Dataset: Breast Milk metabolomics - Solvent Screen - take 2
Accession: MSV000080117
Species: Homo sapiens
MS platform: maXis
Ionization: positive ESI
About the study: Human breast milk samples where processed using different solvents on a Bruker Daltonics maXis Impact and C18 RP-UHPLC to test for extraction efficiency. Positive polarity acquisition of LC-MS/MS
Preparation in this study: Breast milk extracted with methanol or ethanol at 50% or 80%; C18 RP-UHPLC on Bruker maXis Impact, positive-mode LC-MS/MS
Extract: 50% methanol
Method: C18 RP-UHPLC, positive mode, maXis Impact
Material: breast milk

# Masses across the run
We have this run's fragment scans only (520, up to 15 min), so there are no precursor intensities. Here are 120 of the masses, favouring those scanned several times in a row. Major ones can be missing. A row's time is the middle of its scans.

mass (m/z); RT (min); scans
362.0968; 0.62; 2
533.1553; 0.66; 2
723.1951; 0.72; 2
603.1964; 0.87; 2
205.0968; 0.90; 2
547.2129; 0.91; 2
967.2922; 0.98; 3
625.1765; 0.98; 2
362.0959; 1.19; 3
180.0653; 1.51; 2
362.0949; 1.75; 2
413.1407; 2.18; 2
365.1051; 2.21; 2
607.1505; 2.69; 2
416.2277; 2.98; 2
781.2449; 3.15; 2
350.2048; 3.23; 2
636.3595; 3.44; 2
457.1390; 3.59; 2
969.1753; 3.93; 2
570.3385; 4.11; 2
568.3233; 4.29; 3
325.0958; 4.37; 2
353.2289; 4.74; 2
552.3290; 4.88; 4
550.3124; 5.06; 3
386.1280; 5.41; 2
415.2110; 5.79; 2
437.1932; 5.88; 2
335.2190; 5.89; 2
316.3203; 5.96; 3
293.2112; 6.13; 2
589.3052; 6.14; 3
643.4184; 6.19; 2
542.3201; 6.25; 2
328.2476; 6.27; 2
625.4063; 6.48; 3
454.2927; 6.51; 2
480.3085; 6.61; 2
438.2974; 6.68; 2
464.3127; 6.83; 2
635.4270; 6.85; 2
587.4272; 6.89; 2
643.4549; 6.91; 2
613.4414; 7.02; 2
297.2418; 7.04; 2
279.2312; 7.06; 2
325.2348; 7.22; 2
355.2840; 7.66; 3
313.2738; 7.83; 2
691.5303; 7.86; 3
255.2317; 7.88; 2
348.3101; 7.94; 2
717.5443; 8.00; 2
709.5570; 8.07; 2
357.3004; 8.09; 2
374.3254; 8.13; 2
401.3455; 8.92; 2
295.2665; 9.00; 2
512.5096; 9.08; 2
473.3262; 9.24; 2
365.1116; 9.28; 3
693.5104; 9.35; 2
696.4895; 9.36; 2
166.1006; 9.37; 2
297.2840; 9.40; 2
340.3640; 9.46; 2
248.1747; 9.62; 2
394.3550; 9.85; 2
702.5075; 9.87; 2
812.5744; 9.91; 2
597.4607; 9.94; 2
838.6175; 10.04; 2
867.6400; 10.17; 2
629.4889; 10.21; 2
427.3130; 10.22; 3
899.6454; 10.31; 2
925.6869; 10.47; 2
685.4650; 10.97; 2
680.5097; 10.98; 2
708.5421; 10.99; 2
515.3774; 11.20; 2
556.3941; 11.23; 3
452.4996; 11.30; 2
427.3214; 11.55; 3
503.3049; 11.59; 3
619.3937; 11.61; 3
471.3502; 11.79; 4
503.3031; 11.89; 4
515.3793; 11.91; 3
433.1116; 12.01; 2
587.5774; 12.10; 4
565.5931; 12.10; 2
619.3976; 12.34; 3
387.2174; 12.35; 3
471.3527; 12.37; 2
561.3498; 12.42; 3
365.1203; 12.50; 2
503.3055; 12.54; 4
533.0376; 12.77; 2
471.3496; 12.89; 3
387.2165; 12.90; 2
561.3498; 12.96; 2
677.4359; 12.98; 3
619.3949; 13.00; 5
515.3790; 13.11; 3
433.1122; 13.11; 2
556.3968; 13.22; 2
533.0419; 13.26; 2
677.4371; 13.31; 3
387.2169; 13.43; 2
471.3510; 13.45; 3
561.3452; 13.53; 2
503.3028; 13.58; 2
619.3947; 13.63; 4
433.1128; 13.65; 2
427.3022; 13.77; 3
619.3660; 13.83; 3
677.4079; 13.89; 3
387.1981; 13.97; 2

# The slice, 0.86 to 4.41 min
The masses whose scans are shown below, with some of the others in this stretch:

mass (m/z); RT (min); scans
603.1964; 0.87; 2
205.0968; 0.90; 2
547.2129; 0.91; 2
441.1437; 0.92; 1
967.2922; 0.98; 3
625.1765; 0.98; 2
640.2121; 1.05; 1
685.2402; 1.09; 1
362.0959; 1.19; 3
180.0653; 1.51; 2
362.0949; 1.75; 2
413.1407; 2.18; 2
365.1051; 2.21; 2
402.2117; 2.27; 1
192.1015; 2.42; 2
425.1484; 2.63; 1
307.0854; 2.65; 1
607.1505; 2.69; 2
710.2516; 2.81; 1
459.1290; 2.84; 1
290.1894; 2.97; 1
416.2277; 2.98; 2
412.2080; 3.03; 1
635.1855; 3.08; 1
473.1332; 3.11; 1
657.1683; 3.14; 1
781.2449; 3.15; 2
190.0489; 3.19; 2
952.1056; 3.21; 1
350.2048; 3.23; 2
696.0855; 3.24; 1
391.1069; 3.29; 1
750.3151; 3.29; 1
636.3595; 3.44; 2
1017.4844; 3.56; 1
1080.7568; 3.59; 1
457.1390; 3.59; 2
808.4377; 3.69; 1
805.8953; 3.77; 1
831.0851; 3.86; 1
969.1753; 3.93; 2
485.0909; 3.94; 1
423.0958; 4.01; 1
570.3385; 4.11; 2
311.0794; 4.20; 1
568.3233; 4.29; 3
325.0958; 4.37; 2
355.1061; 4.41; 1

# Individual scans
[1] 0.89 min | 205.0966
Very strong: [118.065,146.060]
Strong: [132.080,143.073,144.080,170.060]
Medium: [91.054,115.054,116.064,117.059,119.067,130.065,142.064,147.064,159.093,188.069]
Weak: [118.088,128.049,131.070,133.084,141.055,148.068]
[M+H]+, C11H12N2O2, NC(Cc1c[nH]c2ccccc12)C(=O)O, Tryptophan [level 2].
Peak assignments:
  91.054 = C7H7+
  115.054 = C9H7+
  118.065 = C8H8N+ from *c1c[nH]c2ccccc12
  130.065 = C9H8N+ indolylmethyl (quinolinium)
  132.080 = C9H10N+ from *Cc1c[nH]c2ccccc12
  142.064 = C10H8N+
  144.080 = C10H10N+
  146.060 = C9H8NO+
  159.093 = C10H11N2+ tryptophan immonium
  170.060 = C11H8NO+
  188.069 = C11H10NO2+

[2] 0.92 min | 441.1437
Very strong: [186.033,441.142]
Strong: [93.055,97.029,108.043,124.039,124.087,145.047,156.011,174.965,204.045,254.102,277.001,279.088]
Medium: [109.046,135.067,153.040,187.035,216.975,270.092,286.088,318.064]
[M+H]+ of C18H24N4O7S, probably Cc1cc(C)nc(NS(=O)(=O)c2ccc(NC3OC(CO)C(O)C(O)C3O)cc2)n1.
Ranked candidates for C18H24N4O7S [M+H]+:
  Cc1cc(C)nc(NS(=O)(=O)c2ccc(NC3OC(CO)C(O)C(O)C3O)cc2)n1 (70%)
  not listed (30%)
Peak assignments:
  93.055 = C3H9O3+
  97.029 = C5H5O2+
  124.039 = C6H6NO2+
  124.087 = C6H10N3+ from *Nc1nc(C)cc(C)n1
  156.011 = C6H6NO2S+
  318.064 = C12H16NO7S+ from *S(=O)(=O)c1ccc(NC2OC(CO)C(O)C(O)C2O)cc1
  441.142 = C18H25N4O7S+ precursor

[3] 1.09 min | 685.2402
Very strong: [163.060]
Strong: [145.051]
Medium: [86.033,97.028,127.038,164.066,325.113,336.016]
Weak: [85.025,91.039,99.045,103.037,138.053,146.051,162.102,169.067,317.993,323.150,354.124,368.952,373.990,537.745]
Composition C24H45O22+; not identified further.
Peak assignments:
  91.039 = C3H7O3+
  97.028 = C5H5O2+
  99.045 = C5H7O2+
  103.037 = C4H7O3+
  127.038 = C6H7O3+
  145.051 = C6H9O4+
  163.060 = C6H11O5+
  323.150 = C17H23O6+
  325.113 = C12H21O10+

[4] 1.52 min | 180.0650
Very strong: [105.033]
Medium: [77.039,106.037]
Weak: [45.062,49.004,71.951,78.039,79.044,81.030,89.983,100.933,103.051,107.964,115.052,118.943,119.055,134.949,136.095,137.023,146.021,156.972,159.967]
Composition C9H10NO3+; not identified further.
Peak assignments:
  77.039 = C6H5+
  105.033 = C7H5O+
  137.023 = C7H5O3+

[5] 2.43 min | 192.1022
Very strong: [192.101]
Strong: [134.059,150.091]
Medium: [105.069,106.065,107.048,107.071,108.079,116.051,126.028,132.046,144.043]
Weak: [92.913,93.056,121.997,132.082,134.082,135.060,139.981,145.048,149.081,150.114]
Composition C11H14NO2+; not identified further.
Peak assignments:
  105.069 = C8H9+
  106.065 = C7H8N+
  107.048 = C7H7O+
  108.079 = C7H10N+
  116.051 = C8H6N+
  132.046 = C8H6NO+
  132.082 = C9H10N+
  134.059 = C8H8NO+
  144.043 = C9H6NO+
  150.091 = C9H12NO+
  192.101 = C11H14NO2+ precursor

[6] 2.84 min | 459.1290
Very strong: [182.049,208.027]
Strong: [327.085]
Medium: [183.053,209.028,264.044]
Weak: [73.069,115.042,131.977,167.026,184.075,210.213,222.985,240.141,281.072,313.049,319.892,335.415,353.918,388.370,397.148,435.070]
Likely formula C16H22N6O8S ([M+H]+, ion C16H23N6O8S+). Class: Purine nucleosides.
Ranked candidates for C16H22N6O8S [M+H]+:
  CSc1nc(NC(=O)NC(C(=O)O)C(C)O)c2ncn(C3OC(CO)C(O)C3O)c2n1 (45%)
  CC(O)C(NC(=O)NC1(C)N=CC2=NC(=S)N(C3OC(CO)C(O)C3O)C2=N1)C(=O)O (3%)
  not listed (52%)
Peak assignments:
  240.141 = C13H22NOS+
  397.148 = C15H21N6O7+

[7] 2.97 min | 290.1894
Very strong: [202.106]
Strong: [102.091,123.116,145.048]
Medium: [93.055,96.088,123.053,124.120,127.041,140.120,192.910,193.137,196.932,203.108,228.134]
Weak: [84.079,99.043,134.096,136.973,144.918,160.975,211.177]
Fragments with one fitting formula: 84.079 C5H10N+. No formula scored well. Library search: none.

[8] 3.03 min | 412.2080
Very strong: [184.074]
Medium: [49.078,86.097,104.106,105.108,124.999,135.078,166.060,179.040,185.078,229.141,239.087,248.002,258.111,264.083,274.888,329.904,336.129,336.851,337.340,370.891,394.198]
Neutral losses: H2O to 394.198. Fragments with one fitting formula: 104.106 C5H14NO+, 86.097 C5H12N+. Possible markers: 104.106 (choline). Tentative formulas, best first: C19H30N3O7+ 0.28. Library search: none.

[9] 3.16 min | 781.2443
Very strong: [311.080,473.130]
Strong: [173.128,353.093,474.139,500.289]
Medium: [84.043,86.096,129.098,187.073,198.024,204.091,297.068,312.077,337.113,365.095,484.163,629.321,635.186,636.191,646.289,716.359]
Neutral losses: C6H10O4 to 635.186. Fragments with one fitting formula: 86.096 C5H12N+. Possible markers: 86.096 (leucine or isoleucine immonium). No formula scored well. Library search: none.

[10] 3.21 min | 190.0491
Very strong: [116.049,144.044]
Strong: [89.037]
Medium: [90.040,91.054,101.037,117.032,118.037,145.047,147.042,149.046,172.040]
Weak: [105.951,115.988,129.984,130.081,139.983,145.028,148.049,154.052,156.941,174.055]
Likely formula C10H7NO3 ([M+H]+, ion C10H8NO3+).
Ranked candidates for C10H7NO3 [M+H]+:
  Kynurenic acid, O=C(O)c1cc(=O)c2ccccc2[nH]1 (7%)
  O=C(O)c1cc2ccccc2[nH]c1=O (3%)
  not listed (90%)
Peak assignments:
  89.037 = C7H5+
  91.054 = C7H7+
  101.037 = C8H5+
  116.049 = C8H6N+
  117.032 = C8H5O+
  144.044 = C9H6NO+
  145.028 = C9H5O2+
  172.040 = C10H6NO2+

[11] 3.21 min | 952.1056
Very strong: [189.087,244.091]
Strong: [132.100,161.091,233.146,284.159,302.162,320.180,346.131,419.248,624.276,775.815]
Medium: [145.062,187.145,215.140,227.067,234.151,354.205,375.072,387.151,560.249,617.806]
No formula scored well. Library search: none.

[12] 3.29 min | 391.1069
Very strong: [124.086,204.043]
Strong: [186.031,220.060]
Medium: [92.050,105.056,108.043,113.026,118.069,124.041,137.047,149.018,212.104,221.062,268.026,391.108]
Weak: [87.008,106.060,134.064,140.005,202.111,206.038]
Likely formula C17H18N4O5S ([M+H]+, ion C17H19N4O5S+). Class: Benzene and substituted derivatives.
Peak assignments:
  87.008 = C3H3O3+
  92.050 = C6H6N+
  105.056 = C4H9O3+
  118.069 = C5H12NS+
  124.086 = C6H10N3+
  134.064 = C5H12NOS+
  206.038 = C9H8N3OS+
  220.060 = C11H10NO4+
  391.108 = C17H19N4O5S+ precursor

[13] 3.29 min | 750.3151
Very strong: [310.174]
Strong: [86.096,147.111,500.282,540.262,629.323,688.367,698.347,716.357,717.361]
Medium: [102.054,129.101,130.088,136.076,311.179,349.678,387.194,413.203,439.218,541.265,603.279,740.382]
Fragments with one fitting formula: 147.111 C6H15N2O2+, 130.088 C6H12NO2+, 102.054 C4H8NO2+, 86.096 C5H12N+. Possible markers: 86.096 (leucine or isoleucine immonium). No formula scored well. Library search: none.

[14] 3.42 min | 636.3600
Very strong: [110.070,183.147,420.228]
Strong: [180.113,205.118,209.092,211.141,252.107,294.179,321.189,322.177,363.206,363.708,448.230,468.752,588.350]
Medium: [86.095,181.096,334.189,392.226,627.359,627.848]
Fragments with one fitting formula: 86.095 C5H12N+. Possible markers: 86.095 (leucine or isoleucine immonium). No formula scored well. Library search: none.

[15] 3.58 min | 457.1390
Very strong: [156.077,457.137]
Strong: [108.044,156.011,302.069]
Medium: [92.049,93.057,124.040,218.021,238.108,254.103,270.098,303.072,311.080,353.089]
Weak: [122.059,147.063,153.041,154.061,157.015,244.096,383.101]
Likely formula C18H24N4O8S ([M+H]+, ion C18H25N4O8S+).
Ranked candidates for C18H24N4O8S [M+H]+:
  COc1cc(NS(=O)(=O)c2ccc(NC3OC(C)C(O)C(O)C3O)cc2)nc(OC)n1 (in silico) (22%)
  not listed (78%)
Peak assignments:
  92.049 = C6H6N+
  108.044 = C6H6NO+
  124.040 = C6H6NO2+
  153.041 = C5H5N4O2+
  154.061 = C6H8N3O2+
  156.011 = C6H6NO2S+
  156.077 = C6H10N3O2+
  238.108 = C12H16NO4+
  302.069 = C12H16NO6S+
  311.080 = C12H15N4O4S+
  383.101 = C15H19N4O6S+
  457.137 = C18H25N4O8S+ precursor

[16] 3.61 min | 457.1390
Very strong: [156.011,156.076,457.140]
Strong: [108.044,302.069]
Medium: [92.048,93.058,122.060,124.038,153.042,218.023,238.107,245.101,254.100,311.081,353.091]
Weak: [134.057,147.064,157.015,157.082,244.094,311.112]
Likely formula C18H24N4O8S ([M+H]+, ion C18H25N4O8S+).
Ranked candidates for C18H24N4O8S [M+H]+:
  COc1cc(NS(=O)(=O)c2ccc(NC3OC(C)C(O)C(O)C3O)cc2)nc(OC)n1 (in silico) (22%)
  not listed (78%)
Peak assignments:
  92.048 = C6H6N+
  108.044 = C6H6NO+
  122.060 = C7H8NO+
  134.057 = C3H8N3O3+
  147.064 = C6H11O4+
  153.042 = C5H5N4O2+
  156.011 = C6H6NO2S+
  156.076 = C6H10N3O2+
  238.107 = C12H16NO4+
  311.081 = C12H15N4O4S+
  457.140 = C18H25N4O8S+ precursor

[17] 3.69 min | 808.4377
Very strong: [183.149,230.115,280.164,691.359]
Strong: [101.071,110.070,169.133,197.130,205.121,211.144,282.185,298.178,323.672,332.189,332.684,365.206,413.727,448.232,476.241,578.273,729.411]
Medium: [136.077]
Fragments with one fitting formula: 101.071 C4H9N2O+. No formula scored well. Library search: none.

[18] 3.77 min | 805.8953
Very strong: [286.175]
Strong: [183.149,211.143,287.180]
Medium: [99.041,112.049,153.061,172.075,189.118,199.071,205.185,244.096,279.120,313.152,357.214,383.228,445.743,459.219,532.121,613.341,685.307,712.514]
Fragments with one fitting formula: 112.049 C4H6N3O+. No formula scored well. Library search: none.

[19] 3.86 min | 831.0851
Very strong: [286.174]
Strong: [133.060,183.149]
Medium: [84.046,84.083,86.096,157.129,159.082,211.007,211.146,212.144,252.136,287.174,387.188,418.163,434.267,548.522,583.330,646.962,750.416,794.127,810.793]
Fragments with one fitting formula: 86.096 C5H12N+. Possible markers: 86.096 (leucine or isoleucine immonium). No formula scored well. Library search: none.

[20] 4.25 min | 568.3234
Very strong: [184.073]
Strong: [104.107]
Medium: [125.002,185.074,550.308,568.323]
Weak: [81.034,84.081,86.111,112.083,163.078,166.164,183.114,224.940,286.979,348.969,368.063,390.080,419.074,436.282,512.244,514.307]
Neutral losses: H2O to 550.308. Fragments with one fitting formula: 104.107 C5H14NO+, 84.081 C5H10N+. Possible markers: 104.107 (choline). No formula scored well. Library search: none.

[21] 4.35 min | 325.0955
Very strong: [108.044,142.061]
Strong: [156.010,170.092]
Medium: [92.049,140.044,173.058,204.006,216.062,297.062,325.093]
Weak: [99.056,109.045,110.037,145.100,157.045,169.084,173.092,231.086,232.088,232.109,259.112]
Likely formula C13H16N4O4S ([M+H]+, ion C13H17N4O4S+).
Ranked candidates for C13H16N4O4S [M+H]+:
  CCOc1nc(NS(=O)(=O)c2ccc(N)cc2)cc(OC)n1 (in silico) (9%)
  CCOc1cc(NS(=O)(=O)c2ccc(N)cc2)nc(OC)n1 (in silico) (5%)
  CCOc1cc(OC)nc(NS(=O)(=O)c2ccc(N)cc2)n1 (in silico) (3%)
  not listed (83%)
Peak assignments:
  92.049 = C6H6N+
  99.056 = C4H7N2O+
  108.044 = C6H6NO+
  140.044 = C5H6N3O2+
  142.061 = C5H8N3O2+
  145.100 = C11H13+
  156.010 = C6H6NO2S+
  157.045 = C6H9N2OS+
  170.092 = C7H12N3O2+
  173.092 = C7H13N2O3+
  231.086 = C11H11N4O2+
  232.088 = C12H14N3S+
  232.109 = C12H14N3O2+
  297.062 = C11H13N4O4S+
  325.093 = C13H17N4O4S+ precursor

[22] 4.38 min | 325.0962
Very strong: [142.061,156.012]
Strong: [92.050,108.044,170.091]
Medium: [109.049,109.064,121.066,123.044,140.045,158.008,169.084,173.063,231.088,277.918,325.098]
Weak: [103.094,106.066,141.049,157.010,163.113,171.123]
Likely formula C13H16N4O4S ([M+H]+, ion C13H17N4O4S+). Class: Benzene and substituted derivatives.
Ranked candidates for C13H16N4O4S [M+H]+:
  CCOc1ncnc(NS(=O)(=O)c2ccc(N)cc2)c1OC (25%)
  CCOc1cc(NS(=O)(=O)c2ccc(N)cc2)nc(OC)n1 (in silico) (3%)
  not listed (72%)
Peak assignments:
  92.050 = C6H6N+
  106.066 = C7H8N+
  108.044 = C6H6NO+
  109.064 = C7H9O+
  123.044 = C7H7O2+
  140.045 = C5H6N3O2+
  141.049 = C6H9N2S+
  142.061 = C5H8N3O2+
  156.012 = C6H6NO2S+
  163.113 = C11H15O+
  170.091 = C7H12N3O2+
  173.063 = C8H13O2S+
  231.088 = C11H11N4O2+
  325.098 = C13H17N4O4S+ precursor

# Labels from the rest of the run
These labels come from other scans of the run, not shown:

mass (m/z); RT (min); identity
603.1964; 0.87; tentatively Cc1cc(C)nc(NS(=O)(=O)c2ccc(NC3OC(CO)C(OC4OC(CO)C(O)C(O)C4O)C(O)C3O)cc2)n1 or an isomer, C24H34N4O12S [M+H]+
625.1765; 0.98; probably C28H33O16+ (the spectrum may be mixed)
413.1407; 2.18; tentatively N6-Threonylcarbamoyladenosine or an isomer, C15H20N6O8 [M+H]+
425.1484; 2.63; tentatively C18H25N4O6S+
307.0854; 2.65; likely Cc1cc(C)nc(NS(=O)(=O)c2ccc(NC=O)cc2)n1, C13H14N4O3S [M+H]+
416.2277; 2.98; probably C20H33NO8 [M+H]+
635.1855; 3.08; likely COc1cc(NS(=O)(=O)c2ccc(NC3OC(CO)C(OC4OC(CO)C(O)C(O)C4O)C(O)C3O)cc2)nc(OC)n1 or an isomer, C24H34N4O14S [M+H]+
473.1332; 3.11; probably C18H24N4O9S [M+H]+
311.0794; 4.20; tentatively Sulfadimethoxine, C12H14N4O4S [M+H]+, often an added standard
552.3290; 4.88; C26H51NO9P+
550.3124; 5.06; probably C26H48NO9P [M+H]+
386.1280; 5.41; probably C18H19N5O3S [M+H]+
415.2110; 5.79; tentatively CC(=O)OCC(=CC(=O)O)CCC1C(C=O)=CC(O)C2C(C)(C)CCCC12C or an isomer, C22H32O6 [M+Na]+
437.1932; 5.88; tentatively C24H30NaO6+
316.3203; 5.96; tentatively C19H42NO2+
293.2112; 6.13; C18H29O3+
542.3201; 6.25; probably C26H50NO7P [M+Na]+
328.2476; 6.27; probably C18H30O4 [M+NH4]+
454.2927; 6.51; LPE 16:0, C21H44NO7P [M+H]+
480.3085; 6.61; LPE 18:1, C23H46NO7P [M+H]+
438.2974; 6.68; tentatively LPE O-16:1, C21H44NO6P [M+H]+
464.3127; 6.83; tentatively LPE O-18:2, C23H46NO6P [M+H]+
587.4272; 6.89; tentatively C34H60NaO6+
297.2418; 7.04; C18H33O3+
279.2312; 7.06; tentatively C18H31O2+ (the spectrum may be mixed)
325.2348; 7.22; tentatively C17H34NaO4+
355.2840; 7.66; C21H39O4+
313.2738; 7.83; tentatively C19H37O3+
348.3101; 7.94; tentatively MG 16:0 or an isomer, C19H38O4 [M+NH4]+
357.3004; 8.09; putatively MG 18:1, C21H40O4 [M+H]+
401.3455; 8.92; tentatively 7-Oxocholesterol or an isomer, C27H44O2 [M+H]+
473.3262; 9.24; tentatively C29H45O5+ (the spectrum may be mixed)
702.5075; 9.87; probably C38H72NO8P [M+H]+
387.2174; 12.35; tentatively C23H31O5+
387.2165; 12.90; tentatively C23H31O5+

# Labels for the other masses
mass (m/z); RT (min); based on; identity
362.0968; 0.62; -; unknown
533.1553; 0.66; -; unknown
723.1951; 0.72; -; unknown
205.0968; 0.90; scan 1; putatively Tryptophan, C11H12N2O2 [M+H]+
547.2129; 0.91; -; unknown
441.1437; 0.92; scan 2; likely Cc1cc(C)nc(NS(=O)(=O)c2ccc(NC3OC(CO)C(O)C(O)C3O)cc2)n1, C18H24N4O7S [M+H]+
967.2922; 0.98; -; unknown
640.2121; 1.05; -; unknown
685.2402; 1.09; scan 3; C24H45O22+
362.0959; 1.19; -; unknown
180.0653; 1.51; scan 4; C9H10NO3+
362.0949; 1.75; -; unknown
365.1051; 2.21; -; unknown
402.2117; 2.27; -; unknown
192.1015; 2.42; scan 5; C11H14NO2+
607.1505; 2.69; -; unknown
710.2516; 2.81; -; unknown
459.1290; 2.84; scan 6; probably C16H22N6O8S [M+H]+
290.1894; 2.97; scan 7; unknown
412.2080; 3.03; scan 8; unknown
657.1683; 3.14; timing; probably [M+Na]+ of the molecule that gives 635.1855 (C24H34N4O14S)
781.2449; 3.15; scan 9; unknown
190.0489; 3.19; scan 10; probably C10H7NO3 [M+H]+
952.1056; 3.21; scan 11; unknown
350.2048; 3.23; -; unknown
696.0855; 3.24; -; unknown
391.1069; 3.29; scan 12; probably C17H18N4O5S [M+H]+
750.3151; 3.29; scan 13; unknown
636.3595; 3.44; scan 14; unknown
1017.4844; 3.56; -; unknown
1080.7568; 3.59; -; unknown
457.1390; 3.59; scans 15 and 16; probably C18H24N4O8S [M+H]+
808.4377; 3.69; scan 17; unknown
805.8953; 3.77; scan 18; unknown
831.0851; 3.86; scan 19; unknown
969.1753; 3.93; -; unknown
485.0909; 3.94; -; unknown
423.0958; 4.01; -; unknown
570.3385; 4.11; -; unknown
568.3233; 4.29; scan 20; unknown
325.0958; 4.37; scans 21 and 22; probably C13H16N4O4S [M+H]+
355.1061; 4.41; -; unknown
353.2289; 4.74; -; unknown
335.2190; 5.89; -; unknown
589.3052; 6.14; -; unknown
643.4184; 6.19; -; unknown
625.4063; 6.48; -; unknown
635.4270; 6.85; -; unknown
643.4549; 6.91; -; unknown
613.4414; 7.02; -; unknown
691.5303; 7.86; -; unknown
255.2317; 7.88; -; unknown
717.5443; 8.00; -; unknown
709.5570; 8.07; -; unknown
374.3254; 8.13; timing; probably [M+NH4]+ of the molecule that gives 357.3004 (putatively MG 18:1)
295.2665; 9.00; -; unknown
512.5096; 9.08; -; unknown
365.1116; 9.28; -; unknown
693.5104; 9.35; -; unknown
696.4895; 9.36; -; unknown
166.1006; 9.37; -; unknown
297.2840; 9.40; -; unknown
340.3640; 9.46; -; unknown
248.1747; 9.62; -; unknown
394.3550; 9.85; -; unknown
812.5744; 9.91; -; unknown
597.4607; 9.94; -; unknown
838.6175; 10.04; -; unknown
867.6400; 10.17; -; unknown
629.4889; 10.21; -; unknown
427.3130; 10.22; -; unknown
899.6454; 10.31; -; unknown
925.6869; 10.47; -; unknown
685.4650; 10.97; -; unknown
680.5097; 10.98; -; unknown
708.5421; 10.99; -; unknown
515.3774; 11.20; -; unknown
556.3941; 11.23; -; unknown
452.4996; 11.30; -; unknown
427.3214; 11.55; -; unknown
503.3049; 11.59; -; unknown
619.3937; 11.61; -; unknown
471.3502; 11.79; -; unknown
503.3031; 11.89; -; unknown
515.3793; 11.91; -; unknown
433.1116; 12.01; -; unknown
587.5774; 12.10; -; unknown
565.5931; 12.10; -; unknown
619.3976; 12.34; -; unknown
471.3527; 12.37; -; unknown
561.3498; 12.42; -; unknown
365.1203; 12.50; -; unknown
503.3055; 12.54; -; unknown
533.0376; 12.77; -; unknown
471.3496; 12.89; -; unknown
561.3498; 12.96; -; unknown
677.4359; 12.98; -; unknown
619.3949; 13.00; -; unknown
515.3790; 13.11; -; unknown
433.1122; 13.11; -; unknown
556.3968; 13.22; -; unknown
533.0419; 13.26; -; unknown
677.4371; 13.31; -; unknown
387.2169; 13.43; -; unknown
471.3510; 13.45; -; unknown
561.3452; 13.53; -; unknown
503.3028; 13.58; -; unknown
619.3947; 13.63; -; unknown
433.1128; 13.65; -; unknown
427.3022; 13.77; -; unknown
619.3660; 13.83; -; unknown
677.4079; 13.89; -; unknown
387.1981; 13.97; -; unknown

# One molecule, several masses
- At 3.08 min, 2 masses probably come from one molecule, likely COc1cc(NS(=O)(=O)c2ccc(NC3OC(CO)C(OC4OC(CO)C(O)C(O)C4O)C(O)C3O)cc2)nc(OC)n1 or an isomer (C24H34N4O14S): 635.1855 [M+H]+ and 657.1683 [M+Na]+.
- At 8.09 min, 2 masses probably come from one molecule, putatively MG 18:1 (C21H40O4): 357.3004 [M+H]+ and 374.3254 [M+NH4]+.